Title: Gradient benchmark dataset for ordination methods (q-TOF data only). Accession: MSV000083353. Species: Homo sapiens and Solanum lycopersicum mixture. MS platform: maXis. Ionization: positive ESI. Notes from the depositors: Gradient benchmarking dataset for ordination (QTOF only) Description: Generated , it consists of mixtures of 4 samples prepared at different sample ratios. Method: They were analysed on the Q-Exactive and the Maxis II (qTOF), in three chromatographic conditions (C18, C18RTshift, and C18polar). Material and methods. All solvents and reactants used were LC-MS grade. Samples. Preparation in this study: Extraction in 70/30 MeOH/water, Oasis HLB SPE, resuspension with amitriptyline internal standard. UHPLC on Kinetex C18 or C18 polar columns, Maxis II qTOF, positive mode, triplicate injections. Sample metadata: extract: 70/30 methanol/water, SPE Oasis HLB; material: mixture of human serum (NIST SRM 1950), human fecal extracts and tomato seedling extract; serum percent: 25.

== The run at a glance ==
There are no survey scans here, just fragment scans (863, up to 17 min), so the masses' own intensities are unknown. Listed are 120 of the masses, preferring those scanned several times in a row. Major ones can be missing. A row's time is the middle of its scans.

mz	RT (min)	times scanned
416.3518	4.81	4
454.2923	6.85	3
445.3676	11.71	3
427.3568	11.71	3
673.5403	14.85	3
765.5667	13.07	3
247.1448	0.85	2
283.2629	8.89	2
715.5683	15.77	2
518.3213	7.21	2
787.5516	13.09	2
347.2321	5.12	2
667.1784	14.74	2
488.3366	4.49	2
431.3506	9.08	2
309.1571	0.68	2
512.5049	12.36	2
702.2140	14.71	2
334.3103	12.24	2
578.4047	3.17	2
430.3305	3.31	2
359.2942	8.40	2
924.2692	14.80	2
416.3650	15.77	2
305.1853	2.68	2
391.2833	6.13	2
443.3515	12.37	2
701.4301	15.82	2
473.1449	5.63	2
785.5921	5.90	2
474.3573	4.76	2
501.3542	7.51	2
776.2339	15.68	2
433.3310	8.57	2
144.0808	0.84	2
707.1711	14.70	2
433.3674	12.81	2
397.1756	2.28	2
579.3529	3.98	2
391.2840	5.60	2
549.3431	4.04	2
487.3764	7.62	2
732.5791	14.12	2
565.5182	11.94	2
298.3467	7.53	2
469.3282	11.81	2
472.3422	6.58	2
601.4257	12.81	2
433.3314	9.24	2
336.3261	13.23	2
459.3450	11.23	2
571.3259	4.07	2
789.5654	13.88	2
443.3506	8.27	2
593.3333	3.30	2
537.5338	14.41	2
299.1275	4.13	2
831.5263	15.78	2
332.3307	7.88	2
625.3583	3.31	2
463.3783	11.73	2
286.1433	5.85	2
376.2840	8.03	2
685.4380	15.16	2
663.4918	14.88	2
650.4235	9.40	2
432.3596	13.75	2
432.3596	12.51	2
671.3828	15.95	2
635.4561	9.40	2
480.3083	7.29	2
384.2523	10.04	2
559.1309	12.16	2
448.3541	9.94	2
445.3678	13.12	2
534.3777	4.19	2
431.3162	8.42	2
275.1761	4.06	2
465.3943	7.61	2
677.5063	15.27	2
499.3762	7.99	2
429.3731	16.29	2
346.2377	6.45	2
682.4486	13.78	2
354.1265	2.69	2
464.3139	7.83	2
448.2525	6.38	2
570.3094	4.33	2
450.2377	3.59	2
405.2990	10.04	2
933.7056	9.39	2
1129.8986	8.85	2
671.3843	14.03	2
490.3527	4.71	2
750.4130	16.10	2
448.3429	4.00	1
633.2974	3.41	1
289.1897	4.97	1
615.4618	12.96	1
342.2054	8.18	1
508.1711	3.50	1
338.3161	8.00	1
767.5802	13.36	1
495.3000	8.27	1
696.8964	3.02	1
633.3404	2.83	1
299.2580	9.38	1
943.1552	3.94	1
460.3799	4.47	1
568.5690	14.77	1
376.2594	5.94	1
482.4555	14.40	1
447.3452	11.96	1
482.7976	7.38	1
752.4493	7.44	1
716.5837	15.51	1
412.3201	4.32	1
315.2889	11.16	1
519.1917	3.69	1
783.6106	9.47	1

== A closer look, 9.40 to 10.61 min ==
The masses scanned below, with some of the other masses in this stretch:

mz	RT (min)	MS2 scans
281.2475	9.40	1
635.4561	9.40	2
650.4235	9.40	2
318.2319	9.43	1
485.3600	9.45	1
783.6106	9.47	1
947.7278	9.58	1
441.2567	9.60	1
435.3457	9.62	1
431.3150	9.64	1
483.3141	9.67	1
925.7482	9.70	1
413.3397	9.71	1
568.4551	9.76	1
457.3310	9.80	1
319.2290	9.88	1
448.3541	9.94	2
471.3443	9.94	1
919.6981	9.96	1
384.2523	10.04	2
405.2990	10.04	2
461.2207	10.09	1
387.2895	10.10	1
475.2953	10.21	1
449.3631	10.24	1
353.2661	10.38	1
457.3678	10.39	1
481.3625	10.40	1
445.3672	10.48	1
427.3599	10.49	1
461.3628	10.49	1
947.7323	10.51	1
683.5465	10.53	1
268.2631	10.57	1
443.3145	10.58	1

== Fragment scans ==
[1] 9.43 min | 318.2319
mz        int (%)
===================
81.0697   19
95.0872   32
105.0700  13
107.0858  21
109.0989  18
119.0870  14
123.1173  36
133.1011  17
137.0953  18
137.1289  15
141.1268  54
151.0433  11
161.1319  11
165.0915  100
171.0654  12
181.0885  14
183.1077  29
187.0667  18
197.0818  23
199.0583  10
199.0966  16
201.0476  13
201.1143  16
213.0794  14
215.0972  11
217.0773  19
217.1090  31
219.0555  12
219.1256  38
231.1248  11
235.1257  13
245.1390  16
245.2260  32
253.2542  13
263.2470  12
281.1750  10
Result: Fragments with one fitting formula: 123.1173 C9H15+, 107.0858 C8H11+, 105.0700 C8H9+, 81.0697 C6H9+.

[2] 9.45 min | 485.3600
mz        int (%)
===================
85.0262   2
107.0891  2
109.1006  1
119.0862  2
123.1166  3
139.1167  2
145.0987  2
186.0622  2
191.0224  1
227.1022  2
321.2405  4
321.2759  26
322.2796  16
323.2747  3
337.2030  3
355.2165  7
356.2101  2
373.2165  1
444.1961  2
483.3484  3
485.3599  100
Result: Fragments with one fitting formula: 123.1166 C9H15+, 119.0862 C9H11+, 109.1006 C8H13+.

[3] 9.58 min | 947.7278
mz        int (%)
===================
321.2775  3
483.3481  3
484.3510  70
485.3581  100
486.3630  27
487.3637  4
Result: Best ion formula, uncertain: C58H100NaO8+. Another ion of the same compound would help confirm this. Estimated probability 0.73.
Assigned peaks:
- 485.3581 C29H50NaO4+
- 484.3510 C29H49NaO4+•

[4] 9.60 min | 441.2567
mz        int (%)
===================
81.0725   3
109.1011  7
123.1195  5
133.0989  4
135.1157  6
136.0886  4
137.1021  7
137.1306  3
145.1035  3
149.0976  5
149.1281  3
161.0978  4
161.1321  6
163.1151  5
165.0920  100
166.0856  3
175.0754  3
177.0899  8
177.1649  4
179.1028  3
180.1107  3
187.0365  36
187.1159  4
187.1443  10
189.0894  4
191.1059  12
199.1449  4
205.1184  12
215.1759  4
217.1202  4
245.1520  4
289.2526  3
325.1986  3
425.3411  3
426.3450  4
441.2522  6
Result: Fragments with one fitting formula: 161.1321 C12H17+, 109.1011 C8H13+.

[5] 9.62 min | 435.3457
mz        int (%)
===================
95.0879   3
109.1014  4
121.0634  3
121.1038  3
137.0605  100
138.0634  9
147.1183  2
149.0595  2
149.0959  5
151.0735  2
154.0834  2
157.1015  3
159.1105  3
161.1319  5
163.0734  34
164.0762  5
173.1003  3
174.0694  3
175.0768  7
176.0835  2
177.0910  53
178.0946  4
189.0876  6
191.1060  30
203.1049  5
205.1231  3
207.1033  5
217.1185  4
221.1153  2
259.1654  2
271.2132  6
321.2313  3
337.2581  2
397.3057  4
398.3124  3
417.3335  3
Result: Best ion formula, uncertain: C27H47O4+. Another ion of the same compound would help confirm this.

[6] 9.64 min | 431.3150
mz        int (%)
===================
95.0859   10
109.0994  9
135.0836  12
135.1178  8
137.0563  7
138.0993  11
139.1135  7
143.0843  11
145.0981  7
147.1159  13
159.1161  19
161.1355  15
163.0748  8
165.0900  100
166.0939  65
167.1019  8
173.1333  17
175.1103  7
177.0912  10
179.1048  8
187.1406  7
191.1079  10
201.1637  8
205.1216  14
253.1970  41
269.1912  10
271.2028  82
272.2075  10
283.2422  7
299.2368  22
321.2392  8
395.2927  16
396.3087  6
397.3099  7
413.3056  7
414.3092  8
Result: The ion is C27H43O4+. This scan alone may not settle the call.

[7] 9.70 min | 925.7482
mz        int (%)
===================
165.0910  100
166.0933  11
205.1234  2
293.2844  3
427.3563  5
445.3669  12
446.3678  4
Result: Best ion formula, uncertain: C58H101O8+. Estimated probability 0.80.
Ranked candidates for C29H50O4 [2M+H]+:
- Cc1c(C)c2c(c(C)c1O)CCC(C)(CCCC(C)CCCC(C)(O)CCCC(C)(C)O)O2 (24%)
- CC1=C(C)C(=O)C(CCC(C)(O)CCCC(C)CCCC(C)CCCC(C)CO)=C(C)C1=O (10%)
- CC1=C(C)C(=O)C(CCC(C)(O)CCCC(C)CCCC(C)CCCC(C)(C)O)=C(C)C1=O (5%)
- Cc1c(C)c2c(c(C)c1O)CCC(C)(CCCC(C)CC(O)CC(C)CCCC(C)(C)O)O2 (4%)
- other (57%)
Assigned peaks:
- 445.3669 C29H49O3+
- 427.3563 C29H47O2+
- 165.0910 C10H13O2+

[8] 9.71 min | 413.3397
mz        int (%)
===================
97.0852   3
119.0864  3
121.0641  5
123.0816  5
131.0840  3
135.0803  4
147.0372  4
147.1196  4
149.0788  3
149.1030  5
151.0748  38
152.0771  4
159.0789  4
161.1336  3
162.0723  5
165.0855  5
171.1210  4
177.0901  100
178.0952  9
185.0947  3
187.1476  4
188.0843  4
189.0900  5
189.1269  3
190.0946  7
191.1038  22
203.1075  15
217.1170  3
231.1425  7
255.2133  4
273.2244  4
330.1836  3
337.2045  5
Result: Candidate ion formulas, none certain: C28H45O2+, score 0.60. Assuming C28H45O2+: assigned product ions: 203.1075 C13H15O2+, 189.0900 C12H13O2+, 187.1476 C14H19+, 177.0901 C11H13O2+, 151.0748 C9H11O2+, 135.0803 C9H11O+, 121.0641 C8H9O+.

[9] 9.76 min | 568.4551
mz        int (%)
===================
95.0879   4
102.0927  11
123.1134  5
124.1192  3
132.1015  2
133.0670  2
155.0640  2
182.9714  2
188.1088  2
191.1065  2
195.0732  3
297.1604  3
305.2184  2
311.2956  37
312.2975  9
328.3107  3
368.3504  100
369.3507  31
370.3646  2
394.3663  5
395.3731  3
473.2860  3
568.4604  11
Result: C33H62NO6+; most likely C33H61NO6 as [M+H]+. No structure assigned. This scan alone may not settle the call. Estimated probability 0.80.
Ranked candidates for C33H61NO6 [M+H]+:
- CCCCCCCCCCCCCCCCCC(=O)OCCN1C(C)(C)CC(OC(=O)CCC(=O)O)CC1(C)C (in silico) (16%)
- other (84%)
Assigned peaks:
- 568.4604 precursor
- 394.3663 C25H48NO2+
- 368.3504 C23H46NO2+
- 311.2956 C20H39O2+

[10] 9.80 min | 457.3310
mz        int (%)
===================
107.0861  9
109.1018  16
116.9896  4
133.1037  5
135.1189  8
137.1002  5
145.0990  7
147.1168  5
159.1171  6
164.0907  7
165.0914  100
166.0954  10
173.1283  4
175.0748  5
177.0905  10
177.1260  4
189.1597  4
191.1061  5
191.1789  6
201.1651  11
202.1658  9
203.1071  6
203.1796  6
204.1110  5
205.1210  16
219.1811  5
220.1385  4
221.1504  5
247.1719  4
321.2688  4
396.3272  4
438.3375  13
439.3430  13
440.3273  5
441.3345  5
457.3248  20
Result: C29H45O4+; most likely C29H44O4 as [M+H]+. No structure assigned. Estimated probability 0.78.
Ranked candidates for C29H44O4 [M+H]+:
- CC(=CCCC(C)=CCCC1(C)CCc2c(C)c(O)c(C)c(C)c2O1)CCC=C(CO)CO (40%)
- other (60%)
Assigned peaks:
- 205.1210 C13H17O2+
- 203.1796 C15H23+
- 203.1071 C13H15O2+
- 191.1789 C14H23+
- 191.1061 C12H15O2+
- 177.0905 C11H13O2+
- 175.0748 C11H11O2+
- 165.0914 C10H13O2+
- 159.1171 C12H15+
- 147.1168 C11H15+
- 109.1018 C8H13+
- 107.0861 C8H11+

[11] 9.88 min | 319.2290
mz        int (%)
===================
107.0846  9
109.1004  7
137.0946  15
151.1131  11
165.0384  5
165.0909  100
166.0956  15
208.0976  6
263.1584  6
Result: Fragments with one fitting formula: 109.1004 C8H13+, 107.0846 C8H11+. Candidate ion formulas, none certain: C17H35O3S+, score 0.12.

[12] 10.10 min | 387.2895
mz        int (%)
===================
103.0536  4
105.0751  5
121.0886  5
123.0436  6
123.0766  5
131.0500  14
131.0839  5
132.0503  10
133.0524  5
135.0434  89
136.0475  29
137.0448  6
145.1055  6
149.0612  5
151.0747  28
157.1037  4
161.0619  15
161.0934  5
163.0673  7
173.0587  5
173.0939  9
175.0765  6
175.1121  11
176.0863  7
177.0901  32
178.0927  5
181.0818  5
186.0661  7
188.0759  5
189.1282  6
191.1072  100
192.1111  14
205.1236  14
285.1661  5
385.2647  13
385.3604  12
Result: The ion is C25H39O3+. Another ion of the same compound would help confirm this. Estimated probability 0.91.
Assigned peaks:
- 191.1072 C12H15O2+
- 189.1282 C13H17O+
- 177.0901 C11H13O2+
- 175.1121 C12H15O+
- 173.0587 C11H9O2+
- 151.0747 C9H11O2+
- 135.0434 C8H7O2+
- 123.0436 C7H7O2+
- 103.0536 C8H7+

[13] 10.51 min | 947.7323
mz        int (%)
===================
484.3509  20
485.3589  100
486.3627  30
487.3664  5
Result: C58H100NaO8+; most likely C29H50O4 as [2M+Na]+. No structure assigned. Another ion of the same compound would help confirm this. Estimated probability 0.91.
Assigned peaks:
- 484.3509 C29H49NaO4+•

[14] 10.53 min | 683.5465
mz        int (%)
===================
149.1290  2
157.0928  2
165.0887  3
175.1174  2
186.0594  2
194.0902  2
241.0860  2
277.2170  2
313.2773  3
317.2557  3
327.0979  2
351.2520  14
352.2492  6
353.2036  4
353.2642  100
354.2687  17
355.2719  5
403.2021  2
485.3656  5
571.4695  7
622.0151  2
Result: The ion is C38H76NaO8+. Estimated probability 0.95.
Assigned peaks:
- 353.2642 C19H38NaO4+

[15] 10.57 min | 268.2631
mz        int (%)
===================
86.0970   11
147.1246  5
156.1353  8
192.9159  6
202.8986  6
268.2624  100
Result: Best ion formula, uncertain: C17H34NO+.

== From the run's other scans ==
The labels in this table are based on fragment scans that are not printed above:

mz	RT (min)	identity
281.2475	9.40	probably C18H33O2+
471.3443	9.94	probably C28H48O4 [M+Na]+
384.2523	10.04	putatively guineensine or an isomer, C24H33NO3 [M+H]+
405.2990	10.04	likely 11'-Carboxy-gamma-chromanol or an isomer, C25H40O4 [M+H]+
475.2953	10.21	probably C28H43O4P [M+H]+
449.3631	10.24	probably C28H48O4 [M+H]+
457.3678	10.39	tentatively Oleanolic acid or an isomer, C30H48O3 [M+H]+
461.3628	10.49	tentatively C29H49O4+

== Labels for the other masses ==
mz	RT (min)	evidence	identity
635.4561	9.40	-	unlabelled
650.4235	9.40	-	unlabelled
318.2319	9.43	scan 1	unlabelled
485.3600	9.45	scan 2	unlabelled
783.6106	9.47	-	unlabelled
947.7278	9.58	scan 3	tentatively C58H100NaO8+
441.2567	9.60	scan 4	unlabelled
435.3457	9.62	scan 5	tentatively C27H47O4+
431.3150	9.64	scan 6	probably C27H43O4+
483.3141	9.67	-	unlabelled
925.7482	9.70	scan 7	tentatively C58H101O8+
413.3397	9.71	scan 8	unlabelled
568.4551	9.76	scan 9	probably C33H61NO6 [M+H]+
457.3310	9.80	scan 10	probably C29H44O4 [M+H]+
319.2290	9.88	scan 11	unlabelled
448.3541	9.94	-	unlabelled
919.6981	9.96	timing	probably [2M+Na]+ of the molecule that gives 471.3443 (C28H48O4)
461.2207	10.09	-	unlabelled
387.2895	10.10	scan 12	probably C25H39O3+
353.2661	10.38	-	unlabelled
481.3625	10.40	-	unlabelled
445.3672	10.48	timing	probably [M+H-H2O]+ of the molecule that gives 947.7323 (C29H50O4)
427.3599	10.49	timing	probably [M+H-2H2O]+ of the molecule that gives 947.7323 (C29H50O4)
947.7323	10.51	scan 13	probably C29H50O4 [2M+Na]+
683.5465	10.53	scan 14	C38H76NaO8+
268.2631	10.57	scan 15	tentatively C17H34NO+
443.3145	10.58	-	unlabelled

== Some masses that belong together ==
- At 9.94 min, 2 masses probably come from one molecule, C28H48O4: 471.3443 [M+Na]+ and 919.6981 [2M+Na]+.
- At 10.51 min, 3 masses probably come from one molecule, C29H50O4: 947.7323 [2M+Na]+, 445.3672 [M+H-H2O]+ and 427.3599 [M+H-2H2O]+.